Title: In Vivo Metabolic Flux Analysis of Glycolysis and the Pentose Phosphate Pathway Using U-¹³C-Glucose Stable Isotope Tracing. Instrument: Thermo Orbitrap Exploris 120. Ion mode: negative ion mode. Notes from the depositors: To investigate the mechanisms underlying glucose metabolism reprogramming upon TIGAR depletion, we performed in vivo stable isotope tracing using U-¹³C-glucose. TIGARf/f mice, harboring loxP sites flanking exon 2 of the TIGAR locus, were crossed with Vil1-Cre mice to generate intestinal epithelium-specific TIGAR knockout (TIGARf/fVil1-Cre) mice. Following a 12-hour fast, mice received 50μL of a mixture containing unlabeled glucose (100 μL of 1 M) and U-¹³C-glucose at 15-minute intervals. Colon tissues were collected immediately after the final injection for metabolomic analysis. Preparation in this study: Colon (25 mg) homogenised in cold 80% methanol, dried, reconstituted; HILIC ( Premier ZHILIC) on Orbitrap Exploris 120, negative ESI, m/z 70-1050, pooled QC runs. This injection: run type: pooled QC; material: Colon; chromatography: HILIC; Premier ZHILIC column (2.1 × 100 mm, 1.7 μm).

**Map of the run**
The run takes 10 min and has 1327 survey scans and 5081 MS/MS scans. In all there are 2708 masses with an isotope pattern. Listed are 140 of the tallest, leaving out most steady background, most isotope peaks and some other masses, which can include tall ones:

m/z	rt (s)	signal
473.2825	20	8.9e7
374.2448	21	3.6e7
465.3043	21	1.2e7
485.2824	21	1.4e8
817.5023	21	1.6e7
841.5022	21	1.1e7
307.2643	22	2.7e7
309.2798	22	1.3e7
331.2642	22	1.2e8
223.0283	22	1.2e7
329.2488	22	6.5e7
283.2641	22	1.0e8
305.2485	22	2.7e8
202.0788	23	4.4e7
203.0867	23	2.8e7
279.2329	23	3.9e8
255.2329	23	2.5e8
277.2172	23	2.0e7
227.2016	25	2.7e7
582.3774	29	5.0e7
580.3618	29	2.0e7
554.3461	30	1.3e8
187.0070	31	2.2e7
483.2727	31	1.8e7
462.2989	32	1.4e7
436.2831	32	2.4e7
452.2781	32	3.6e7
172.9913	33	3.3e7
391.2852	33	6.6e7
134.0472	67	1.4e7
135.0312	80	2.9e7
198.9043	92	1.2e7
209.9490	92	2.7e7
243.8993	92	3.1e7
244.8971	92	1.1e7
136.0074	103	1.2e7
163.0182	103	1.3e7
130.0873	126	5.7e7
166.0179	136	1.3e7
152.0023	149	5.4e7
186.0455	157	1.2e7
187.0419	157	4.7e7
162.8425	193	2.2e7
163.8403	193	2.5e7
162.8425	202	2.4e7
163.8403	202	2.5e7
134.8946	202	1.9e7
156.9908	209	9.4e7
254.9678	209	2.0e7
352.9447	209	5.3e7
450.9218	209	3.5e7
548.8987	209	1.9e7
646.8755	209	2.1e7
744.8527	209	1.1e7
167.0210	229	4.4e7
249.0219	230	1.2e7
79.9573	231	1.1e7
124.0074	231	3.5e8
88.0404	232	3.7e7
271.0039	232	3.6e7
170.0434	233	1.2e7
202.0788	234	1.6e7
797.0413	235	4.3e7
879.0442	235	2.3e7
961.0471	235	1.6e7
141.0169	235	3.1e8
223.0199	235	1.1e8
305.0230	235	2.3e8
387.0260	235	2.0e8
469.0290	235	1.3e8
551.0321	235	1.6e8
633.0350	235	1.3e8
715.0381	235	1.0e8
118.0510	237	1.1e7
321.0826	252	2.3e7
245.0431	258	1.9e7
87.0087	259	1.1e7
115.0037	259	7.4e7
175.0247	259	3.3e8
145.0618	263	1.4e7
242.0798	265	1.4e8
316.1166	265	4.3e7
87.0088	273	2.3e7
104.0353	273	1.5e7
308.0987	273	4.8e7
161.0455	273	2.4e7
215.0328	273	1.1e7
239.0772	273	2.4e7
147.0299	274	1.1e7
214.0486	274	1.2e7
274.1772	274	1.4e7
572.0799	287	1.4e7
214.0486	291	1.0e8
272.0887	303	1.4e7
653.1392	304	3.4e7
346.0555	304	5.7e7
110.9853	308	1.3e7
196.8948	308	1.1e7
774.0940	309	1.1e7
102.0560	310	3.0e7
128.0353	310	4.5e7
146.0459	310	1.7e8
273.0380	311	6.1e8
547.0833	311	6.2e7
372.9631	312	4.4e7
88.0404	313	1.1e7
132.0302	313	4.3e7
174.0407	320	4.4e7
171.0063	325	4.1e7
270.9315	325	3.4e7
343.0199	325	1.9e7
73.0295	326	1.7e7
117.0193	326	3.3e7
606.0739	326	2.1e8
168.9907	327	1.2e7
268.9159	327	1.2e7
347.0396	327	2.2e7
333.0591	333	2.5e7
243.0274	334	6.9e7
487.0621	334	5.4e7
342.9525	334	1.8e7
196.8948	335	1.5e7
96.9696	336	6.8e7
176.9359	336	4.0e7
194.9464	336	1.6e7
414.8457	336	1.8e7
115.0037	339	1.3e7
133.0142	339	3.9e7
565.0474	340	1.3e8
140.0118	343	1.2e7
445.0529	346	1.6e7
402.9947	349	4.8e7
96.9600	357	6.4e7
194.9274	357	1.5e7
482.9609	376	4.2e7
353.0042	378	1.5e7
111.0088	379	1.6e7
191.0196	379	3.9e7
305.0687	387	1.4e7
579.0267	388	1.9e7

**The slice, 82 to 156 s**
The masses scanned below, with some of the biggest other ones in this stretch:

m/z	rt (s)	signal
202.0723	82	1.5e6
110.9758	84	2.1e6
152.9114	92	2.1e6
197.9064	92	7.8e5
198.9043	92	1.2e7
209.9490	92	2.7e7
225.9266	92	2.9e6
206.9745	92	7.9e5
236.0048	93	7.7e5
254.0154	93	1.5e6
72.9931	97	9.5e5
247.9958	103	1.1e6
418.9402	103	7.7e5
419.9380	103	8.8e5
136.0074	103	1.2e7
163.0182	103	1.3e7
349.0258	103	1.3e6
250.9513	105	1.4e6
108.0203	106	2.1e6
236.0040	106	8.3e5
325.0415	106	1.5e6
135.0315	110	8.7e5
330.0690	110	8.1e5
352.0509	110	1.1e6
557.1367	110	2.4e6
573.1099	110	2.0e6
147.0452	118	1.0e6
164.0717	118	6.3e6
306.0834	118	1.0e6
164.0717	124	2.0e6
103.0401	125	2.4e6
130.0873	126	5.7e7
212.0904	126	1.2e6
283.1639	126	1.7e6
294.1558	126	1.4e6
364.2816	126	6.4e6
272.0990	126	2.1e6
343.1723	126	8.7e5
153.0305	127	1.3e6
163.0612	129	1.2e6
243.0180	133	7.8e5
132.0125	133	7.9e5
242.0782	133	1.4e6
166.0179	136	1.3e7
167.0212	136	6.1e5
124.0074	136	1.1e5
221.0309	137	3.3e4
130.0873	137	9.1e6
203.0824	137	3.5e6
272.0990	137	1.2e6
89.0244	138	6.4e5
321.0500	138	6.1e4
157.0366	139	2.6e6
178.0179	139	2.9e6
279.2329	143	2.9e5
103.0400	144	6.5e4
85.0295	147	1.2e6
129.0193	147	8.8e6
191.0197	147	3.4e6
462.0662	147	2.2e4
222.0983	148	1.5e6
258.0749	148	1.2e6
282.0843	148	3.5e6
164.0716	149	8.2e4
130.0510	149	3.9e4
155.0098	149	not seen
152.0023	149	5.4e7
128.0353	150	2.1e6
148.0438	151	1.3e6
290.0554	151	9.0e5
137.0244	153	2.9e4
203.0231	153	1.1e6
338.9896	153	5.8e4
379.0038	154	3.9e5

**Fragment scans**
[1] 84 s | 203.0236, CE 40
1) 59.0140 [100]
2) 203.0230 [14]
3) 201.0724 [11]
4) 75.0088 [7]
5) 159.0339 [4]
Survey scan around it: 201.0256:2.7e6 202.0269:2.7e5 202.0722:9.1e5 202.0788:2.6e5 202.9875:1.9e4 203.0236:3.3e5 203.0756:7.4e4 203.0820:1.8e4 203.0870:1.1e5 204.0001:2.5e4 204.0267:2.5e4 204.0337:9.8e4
By mass alone: 75.0088 C2H3O3-, 59.0140 C2H3O2-. No confident formula. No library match.

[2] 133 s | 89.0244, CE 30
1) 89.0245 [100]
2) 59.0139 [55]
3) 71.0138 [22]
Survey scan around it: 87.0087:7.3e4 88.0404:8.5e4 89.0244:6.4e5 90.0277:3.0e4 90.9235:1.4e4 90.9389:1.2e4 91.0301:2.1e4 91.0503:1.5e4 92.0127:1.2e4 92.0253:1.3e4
Likely formula C3H6O3 ([M-H]-, ion C3H5O3-).
Peak assignments: 89.0245: precursor; 71.0138: C3H3O2- (H2O lost); 59.0139: C2H3O2- (CH2O lost)
Structure candidates for C3H6O3 [M-H]-, most likely first: cyclopropane-1,1,2-triol, OC1CC1(O)O: 0.27; Dihydroxyacetone, O=C(CO)CO: 0.16; not listed: 0.57

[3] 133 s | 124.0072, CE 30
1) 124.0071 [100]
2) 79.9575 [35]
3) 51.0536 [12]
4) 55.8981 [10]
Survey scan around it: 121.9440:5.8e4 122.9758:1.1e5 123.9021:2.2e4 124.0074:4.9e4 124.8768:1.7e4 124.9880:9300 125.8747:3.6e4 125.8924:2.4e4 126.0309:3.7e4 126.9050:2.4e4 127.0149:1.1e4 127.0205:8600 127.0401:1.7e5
Likely formula C2H7NO3S ([M-H]-, ion C2H6NO3S-).
Structure candidates for C2H7NO3S [M-H]-, most likely first: Taurine, NCCS(=O)(=O)O: 0.48; dimethylsulfamic acid, CN(C)S(=O)(=O)O: 0.03; not listed: 0.49

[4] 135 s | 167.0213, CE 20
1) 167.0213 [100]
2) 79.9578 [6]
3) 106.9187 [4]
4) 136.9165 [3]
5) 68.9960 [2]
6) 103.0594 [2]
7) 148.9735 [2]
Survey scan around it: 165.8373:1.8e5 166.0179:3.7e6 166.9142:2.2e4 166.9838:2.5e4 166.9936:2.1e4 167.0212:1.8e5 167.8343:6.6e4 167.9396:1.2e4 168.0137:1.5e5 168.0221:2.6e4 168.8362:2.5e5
Composition C4H8NO4S-; not identified further. What was isolated is the M+1 isotope of that ion.

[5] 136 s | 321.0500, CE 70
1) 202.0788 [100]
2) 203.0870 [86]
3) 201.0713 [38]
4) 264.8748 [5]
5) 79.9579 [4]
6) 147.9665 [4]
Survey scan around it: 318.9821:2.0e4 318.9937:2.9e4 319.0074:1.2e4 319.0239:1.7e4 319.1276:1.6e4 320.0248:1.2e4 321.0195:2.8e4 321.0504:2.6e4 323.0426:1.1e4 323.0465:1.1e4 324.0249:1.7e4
Formula candidates: C17H12ClF2O2- 0.48. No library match. The spectrum may be mixed.

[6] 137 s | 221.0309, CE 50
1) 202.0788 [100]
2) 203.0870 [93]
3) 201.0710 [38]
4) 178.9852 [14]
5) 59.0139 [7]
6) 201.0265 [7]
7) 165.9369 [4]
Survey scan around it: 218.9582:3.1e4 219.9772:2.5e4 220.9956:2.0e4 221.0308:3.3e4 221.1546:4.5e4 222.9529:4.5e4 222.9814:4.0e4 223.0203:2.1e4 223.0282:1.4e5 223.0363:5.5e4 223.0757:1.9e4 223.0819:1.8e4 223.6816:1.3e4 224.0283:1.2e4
Best ion formula, uncertain: C7H9O8-. This ion alone may not settle the call. Much of the strong signal is not assigned to this ion. The spectrum may be mixed.

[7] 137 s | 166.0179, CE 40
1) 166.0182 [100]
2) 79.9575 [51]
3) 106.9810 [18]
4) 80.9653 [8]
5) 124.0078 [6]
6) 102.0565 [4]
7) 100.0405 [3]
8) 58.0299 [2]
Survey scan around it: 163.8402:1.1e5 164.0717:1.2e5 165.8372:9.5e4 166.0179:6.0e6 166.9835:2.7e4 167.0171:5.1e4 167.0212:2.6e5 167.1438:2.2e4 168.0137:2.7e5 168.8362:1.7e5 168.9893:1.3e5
Composition C4H8NO4S-; not identified further. Likely class: Organic sulfonic acids and derivatives.
Peak assignments: 166.0182: precursor; 124.0078: C2H6NO3S- (C2H2O lost); 106.9810: C2H3O3S- (C2H5NO lost); 102.0565: C4H8NO2- (O2S lost); 100.0405: C4H6NO2- (H2O2S lost); 80.9653: HO3S- (C4H7NO lost); 58.0299: C2H4NO-

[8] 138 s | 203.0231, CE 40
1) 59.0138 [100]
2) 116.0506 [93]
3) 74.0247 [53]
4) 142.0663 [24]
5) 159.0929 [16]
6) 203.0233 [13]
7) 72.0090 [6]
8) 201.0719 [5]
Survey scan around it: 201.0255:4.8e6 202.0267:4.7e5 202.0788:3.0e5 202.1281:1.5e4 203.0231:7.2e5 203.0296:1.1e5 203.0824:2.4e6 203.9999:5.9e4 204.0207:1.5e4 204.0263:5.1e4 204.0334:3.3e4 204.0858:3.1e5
By mass alone: 74.0247 C2H4NO2-, 72.0090 C2H2NO2-, 59.0138 C2H3O2-. No confident formula. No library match. The spectrum may be mixed.

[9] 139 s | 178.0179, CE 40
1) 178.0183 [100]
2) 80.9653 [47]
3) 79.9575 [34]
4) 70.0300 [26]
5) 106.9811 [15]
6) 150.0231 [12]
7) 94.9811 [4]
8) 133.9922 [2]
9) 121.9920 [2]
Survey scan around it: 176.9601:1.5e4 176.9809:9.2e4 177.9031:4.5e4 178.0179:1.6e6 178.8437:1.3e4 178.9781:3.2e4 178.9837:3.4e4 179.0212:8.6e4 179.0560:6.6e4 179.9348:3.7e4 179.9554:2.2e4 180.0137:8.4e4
Likely formula C5H9NO4S ([M-H]-, ion C5H8NO4S-). Likely class: Organic sulfonic acids and derivatives.
Peak assignments: 178.0183: precursor; 150.0231: C4H8NO3S- (CO lost); 133.9922: C3H4NO3S- (C2H4O lost); 121.9920: C2H4NO3S- (C3H4O lost); 106.9811: C2H3O3S- (C3H5NO lost); 94.9811: CH3O3S- (C4H5NO lost); 80.9653: HO3S- (C5H7NO lost); 70.0300: C3H4NO-
Structure candidates for C5H9NO4S [M-H]-, most likely first: O=CC=CNCCS(=O)(=O)O (in silico): 0.16; 2-(prop-2-enoylamino)ethanesulfonic acid, C=CC(=O)NCCS(=O)(=O)O: 0.06; C=CN(C=O)CCS(=O)(=O)O (in silico): 0.04; not listed: 0.74

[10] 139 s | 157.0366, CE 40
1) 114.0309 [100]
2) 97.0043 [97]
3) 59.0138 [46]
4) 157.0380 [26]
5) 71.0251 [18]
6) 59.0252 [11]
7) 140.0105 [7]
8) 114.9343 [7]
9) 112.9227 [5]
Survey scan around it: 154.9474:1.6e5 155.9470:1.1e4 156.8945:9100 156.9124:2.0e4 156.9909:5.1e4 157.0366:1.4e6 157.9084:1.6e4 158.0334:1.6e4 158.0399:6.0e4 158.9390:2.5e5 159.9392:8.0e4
Neutral formula C4H6N4O3 ([M-H]-); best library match Allantoin, SMILES N=C(O)NC1N=C(O)N=C1O. The spectrum does not separate it from allantonin (NC(=O)Nc1[nH]c(=O)[nH]c1O). (Organoheterocyclic compounds > Azoles).
Peak assignments: 157.0380: precursor; 140.0105: C4H2N3O3- (NH3 lost); 114.0309: C3H4N3O2- (HNCO lost); 97.0043: C3HN2O2- (CH4N2O lost); 71.0251: C2H3N2O- (C2H2N2O2 lost)

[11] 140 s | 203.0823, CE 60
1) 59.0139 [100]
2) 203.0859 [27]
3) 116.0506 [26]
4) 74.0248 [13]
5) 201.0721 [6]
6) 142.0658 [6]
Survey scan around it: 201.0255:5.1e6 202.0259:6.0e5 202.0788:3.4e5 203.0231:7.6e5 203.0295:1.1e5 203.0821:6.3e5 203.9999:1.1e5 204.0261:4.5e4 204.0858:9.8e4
Best ion formula, uncertain: C11H11N2O2-. This spectrum alone may not be enough to confirm it. The spectrum may be mixed.
Peak assignments: 142.0658: C10H8N- (CH3NO2 lost); 116.0506: C8H6N- (C3H5NO2 lost); 74.0248: C2H4NO2-; 59.0139: C2H3O2-
Structure candidates for C11H12N2O2 [M-H]-, most likely first: Tryptophan, NC(Cc1c[nH]c2ccccc12)C(=O)O: 0.45; not listed: 0.55

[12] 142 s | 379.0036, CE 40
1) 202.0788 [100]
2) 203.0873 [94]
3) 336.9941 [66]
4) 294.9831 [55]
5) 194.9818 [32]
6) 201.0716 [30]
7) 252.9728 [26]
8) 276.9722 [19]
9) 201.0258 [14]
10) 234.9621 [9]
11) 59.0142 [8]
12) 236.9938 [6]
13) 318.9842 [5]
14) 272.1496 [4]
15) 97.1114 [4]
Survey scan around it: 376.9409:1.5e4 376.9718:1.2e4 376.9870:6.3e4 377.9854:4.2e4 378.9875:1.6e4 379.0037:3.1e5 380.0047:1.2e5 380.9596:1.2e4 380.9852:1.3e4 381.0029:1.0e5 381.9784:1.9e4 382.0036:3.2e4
Losses from the precursor: C2H2O to 336.9941. By mass alone: 59.0142 C2H3O2-. Formula candidates: C17H12ClO6S- 0.14. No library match.

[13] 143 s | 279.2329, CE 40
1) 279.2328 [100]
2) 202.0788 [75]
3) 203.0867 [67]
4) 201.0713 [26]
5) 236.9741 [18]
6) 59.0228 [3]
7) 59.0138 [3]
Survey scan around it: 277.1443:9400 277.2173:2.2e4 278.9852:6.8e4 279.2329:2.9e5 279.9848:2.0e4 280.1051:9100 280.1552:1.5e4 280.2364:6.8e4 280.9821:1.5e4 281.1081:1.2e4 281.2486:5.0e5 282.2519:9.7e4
Best ion formula, uncertain: C18H31O2-. Much of the strong signal is not assigned to this ion.

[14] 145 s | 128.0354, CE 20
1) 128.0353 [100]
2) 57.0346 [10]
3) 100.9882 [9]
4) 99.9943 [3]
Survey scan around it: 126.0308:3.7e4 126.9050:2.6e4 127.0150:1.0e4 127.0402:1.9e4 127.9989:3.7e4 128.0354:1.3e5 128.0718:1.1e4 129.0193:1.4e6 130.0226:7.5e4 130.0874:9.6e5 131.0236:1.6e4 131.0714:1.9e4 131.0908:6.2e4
Composition C5H6NO3-; not identified further.

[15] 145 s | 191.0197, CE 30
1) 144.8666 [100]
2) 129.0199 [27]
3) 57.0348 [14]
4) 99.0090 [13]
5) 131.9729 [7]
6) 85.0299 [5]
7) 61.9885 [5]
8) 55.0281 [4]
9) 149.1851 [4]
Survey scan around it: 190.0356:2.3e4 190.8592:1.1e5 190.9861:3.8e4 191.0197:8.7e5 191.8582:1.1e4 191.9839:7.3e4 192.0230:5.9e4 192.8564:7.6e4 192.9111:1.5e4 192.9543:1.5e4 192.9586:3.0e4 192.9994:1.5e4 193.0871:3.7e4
Likely formula C6H8O7 ([M-H]-, ion C6H7O7-). Much of the strong signal is not assigned to this ion.

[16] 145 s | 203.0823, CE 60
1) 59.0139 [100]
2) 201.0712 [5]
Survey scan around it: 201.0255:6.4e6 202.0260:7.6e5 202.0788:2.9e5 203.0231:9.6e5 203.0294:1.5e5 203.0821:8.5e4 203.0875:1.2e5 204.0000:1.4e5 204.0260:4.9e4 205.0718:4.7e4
Likely Tryptophan, NC(Cc1c[nH]c2ccccc12)C(=O)O (C11H12N2O2, [M-H]-). A better scan would help confirm this. The spectrum may be mixed.
Peak assignments: 59.0139: C2H3O2- acetate or sugar cross-ring ion
Structure candidates for C11H12N2O2 [M-H]-, most likely first: Tryptophan, NC(Cc1c[nH]c2ccccc12)C(=O)O: 0.78; not listed: 0.22

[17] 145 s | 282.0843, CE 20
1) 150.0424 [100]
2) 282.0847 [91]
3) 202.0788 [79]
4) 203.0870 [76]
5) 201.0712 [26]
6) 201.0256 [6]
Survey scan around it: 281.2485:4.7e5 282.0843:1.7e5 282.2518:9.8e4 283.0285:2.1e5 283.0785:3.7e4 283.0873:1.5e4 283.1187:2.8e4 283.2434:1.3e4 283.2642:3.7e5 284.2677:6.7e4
Likely Guanosine, Nc1nc2c(ncn2C2OC(CO)C(O)C2O)c(=O)[nH]1 or a close isomer (C10H13N5O5, [M-H]-).

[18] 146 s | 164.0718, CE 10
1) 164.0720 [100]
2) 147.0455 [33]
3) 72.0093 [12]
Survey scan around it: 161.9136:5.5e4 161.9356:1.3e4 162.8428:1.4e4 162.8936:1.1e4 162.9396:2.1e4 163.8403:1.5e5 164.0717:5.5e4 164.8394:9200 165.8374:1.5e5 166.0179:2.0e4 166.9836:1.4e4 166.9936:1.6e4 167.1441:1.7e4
Likely Phenylalanine, NC(Cc1ccccc1)C(=O)O (C9H11NO2, [M-H]-). Likely class: Carboxylic acids and derivatives. The spectrum may be mixed.
Peak assignments: 164.0720: precursor; 147.0455: C9H7O2- (NH3 lost); 72.0093: C2H2NO2- (C7H8 lost)
Structure candidates for C9H11NO2 [M-H]-, most likely first: Phenylalanine, NC(Cc1ccccc1)C(=O)O: 0.87; not listed: 0.13

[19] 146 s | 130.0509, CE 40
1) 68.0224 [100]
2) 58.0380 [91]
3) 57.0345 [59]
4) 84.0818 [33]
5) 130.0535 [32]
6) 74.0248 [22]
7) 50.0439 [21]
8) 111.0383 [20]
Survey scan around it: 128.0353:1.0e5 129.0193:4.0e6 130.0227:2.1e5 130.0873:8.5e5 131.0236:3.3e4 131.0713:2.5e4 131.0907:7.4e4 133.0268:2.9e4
Composition C5H8NO3-; not identified further. The spectrum may be mixed.

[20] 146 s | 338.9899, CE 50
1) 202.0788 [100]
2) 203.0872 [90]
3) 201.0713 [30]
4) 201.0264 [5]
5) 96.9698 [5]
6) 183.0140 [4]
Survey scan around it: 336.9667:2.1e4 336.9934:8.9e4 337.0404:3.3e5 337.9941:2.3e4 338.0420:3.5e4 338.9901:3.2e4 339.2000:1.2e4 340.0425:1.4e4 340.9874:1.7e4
Best ion formula, uncertain: C6H13O12P2-. Much of the strong signal is not assigned to this ion.

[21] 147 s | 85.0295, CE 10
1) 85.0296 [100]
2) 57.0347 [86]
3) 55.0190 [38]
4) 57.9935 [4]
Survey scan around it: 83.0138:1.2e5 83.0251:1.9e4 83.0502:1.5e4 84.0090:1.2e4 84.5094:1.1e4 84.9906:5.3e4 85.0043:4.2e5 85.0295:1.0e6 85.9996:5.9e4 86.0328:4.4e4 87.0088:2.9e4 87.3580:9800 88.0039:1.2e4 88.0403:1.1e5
Likely formula C4H6O2 ([M-H]-, ion C4H5O2-).
Peak assignments: 85.0296: precursor; 57.0347: C3H5O- (CO lost); 55.0190: C3H3O- (CH2O lost)
Structure candidates for C4H6O2 [M-H]-, most likely first: Methacrylic acid, C=C(C)C(=O)O: 0.33; Crotonic acid, CC=CC(=O)O: 0.14; not listed: 0.53

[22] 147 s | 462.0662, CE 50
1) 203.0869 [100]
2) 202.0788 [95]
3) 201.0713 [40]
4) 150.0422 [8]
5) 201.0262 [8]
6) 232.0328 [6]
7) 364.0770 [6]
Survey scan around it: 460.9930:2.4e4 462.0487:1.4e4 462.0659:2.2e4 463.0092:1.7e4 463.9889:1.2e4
Probably not a sample metabolite as such: copper adduct ion, CuC14H25NO12-.

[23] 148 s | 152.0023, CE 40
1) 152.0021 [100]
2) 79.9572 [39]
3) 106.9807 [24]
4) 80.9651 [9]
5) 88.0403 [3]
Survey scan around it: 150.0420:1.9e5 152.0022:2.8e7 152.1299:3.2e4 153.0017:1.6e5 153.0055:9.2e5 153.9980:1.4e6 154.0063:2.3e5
Likely formula C3H7NO4S ([M-H]-, ion C3H6NO4S-). Likely class: Organic sulfonic acids and derivatives.
Peak assignments: 152.0021: precursor; 106.9807: C2H3O3S- (CH3NO lost); 88.0403: C3H6NO2- (O2S lost); 80.9651: HO3S- (C3H5NO lost)
Structure candidates for C3H7NO4S [M-H]-, most likely first: 2-formamidoethanesulfonic acid, O=CNCCS(=O)(=O)O (in silico): 0.19; not listed: 0.81

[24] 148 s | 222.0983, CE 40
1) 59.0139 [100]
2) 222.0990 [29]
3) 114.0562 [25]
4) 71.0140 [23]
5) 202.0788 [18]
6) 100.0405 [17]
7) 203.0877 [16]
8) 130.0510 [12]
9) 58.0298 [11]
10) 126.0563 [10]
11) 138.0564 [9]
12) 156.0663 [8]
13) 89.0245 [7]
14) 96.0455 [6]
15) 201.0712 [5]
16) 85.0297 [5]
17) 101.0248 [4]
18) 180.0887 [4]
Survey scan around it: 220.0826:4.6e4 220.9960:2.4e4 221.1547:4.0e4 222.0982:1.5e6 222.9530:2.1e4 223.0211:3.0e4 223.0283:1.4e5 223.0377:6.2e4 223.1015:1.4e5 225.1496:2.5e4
Composition C8H16NO6-; not identified further. Likely class: Organooxygen compounds.
Peak assignments: 222.0990: precursor; 180.0887: C6H14NO5- (C2H2O lost); 156.0663: C7H10NO3-; 138.0564: C7H8NO2-; 130.0510: C5H8NO3- (C3H8O3 lost); 126.0563: C6H8NO2-; 114.0562: C5H8NO2-; 101.0248: C4H5O3-; 100.0405: C4H6NO2-; 96.0455: C5H6NO-; 89.0245: C3H5O3-; 85.0297: C4H5O2-; 71.0140: C3H3O2-; 59.0139: C2H3O2-; 58.0298: C2H4NO-

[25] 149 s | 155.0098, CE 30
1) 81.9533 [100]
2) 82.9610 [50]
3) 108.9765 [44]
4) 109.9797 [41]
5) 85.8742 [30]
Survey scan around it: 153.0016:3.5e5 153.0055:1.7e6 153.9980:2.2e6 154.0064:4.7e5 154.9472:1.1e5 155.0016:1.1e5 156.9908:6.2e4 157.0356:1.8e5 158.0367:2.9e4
Likely inorganic or metal-containing ion.

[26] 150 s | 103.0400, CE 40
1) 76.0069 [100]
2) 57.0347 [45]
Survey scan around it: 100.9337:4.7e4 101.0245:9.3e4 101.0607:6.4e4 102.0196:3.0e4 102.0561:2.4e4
Composition C4H7O3-; not identified further. This ion alone may not settle the call.

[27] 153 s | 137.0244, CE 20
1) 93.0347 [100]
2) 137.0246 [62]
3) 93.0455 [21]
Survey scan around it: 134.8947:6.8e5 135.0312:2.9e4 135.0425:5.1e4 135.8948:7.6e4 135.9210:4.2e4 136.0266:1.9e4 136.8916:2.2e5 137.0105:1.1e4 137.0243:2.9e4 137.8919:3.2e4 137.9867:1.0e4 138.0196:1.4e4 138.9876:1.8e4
Likely formula C7H6O3 ([M-H]-, ion C7H5O3-).
Peak assignments: 137.0246: precursor; 93.0347: C6H5O- (CO2 lost)
Structure candidates for C7H6O3 [M-H]-, most likely first: 4-Hydroxybenzoic acid, O=C(O)c1ccc(O)cc1: 0.47; Salicylic acid, O=C(O)c1ccccc1O: 0.15; 3-oxocyclohexa-1,4-diene-1-carboxylic acid, O=C1C=CCC(C(=O)O)=C1: 0.03; not listed: 0.35

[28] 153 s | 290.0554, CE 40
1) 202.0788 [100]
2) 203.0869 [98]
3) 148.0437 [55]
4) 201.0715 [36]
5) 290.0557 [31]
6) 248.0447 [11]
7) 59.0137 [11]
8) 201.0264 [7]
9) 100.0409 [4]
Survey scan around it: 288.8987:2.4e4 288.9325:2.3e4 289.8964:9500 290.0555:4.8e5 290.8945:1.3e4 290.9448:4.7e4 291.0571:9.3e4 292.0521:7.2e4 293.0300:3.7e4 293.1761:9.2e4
Losses from the precursor: C2H2O to 248.0447. By mass alone: 59.0137 C2H3O2-. No confident formula. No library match.

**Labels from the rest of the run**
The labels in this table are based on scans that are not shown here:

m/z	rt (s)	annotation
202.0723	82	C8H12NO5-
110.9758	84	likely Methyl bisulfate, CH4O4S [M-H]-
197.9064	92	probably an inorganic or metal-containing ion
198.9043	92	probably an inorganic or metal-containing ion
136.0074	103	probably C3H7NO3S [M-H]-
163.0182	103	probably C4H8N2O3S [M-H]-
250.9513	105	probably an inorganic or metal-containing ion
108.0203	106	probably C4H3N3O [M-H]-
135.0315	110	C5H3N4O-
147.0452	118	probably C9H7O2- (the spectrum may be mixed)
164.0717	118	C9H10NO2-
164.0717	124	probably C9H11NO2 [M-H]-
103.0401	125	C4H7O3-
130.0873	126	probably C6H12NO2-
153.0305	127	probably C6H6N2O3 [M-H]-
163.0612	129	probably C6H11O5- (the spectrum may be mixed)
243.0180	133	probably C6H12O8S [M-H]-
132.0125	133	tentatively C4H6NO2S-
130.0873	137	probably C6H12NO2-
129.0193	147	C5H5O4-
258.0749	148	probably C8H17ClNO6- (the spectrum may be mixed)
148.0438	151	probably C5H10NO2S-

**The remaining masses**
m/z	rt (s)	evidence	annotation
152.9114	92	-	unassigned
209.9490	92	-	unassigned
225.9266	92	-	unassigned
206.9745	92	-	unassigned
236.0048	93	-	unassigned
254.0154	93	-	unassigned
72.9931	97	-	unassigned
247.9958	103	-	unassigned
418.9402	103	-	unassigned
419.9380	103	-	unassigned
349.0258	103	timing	probably [2M+Na-2H]- of the molecule that gives 163.0182 (C4H8N2O3S)
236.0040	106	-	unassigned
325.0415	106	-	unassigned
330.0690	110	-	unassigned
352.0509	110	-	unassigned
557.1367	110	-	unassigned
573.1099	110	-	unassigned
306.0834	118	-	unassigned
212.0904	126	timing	probably [M-H+CH3COONa]- of the molecule that gives 130.0873 (C6H13NO2)
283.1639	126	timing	probably [2M+Na-2H]- of the molecule that gives 130.0873 (C6H13NO2)
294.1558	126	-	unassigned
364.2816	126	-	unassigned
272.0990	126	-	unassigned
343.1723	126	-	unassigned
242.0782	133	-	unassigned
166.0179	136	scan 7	C4H8NO4S-
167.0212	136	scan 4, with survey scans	probably an isotope peak of 166.0179
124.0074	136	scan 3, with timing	C2H6NO3S-, probably an in-source fragment of the molecule that gives 166.0179 (C4H8NO4S-)
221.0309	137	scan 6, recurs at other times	tentatively C7H9O8- (the spectrum may be mixed) (perhaps background, or a peak's tail)
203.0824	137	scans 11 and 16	likely Tryptophan, C11H12N2O2 [M-H]- (the spectrum may be mixed)
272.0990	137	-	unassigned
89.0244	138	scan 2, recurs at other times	probably C3H6O3 [M-H]- (perhaps background, or a peak's tail)
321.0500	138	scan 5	unassigned
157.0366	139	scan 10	putatively Allantoin or an isomer, C4H6N4O3 [M-H]-
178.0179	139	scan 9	probably C5H9NO4S [M-H]-
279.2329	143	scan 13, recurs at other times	tentatively C18H31O2- (the spectrum may be mixed) (perhaps background, or a peak's tail)
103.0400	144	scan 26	probably C4H7O3-
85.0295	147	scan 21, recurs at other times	probably C4H6O2 [M-H]- (perhaps background, or a peak's tail)
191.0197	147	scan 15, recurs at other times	probably C6H8O7 [M-H]- (the spectrum may be mixed) (perhaps background, or a peak's tail)
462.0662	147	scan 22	probably a copper adduct ion
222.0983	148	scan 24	C8H16NO6-
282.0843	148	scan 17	likely Guanosine or an isomer, C10H13N5O5 [M-H]-
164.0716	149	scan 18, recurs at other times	likely Phenylalanine, C9H11NO2 [M-H]- (the spectrum may be mixed) (perhaps background, or a peak's tail)
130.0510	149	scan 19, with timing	C5H8NO3-, probably an in-source fragment of the molecule that gives 222.0983 (C8H16NO6-)
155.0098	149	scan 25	probably an inorganic or metal-containing ion (not in the survey scan, so doubtful)
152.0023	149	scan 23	probably C3H7NO4S [M-H]-
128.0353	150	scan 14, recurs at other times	probably C5H6NO3- (perhaps background, or a peak's tail)
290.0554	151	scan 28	unassigned
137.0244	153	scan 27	probably C7H6O3 [M-H]-
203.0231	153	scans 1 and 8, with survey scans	probably an isotope peak of 201.0255
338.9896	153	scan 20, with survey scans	probably an isotope peak of 336.9933, and not the ion that its scan alone suggests
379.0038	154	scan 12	unassigned

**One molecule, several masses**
- At 103 s, 2 masses probably come from one molecule, C4H8N2O3S: 163.0182 [M-H]- and 349.0258 [2M+Na-2H]-.
- At 126 s, 3 masses probably come from one molecule, C6H13NO2: 130.0873 [M-H]-, 212.0904 [M-H+CH3COONa]- and 283.1639 [2M+Na-2H]-.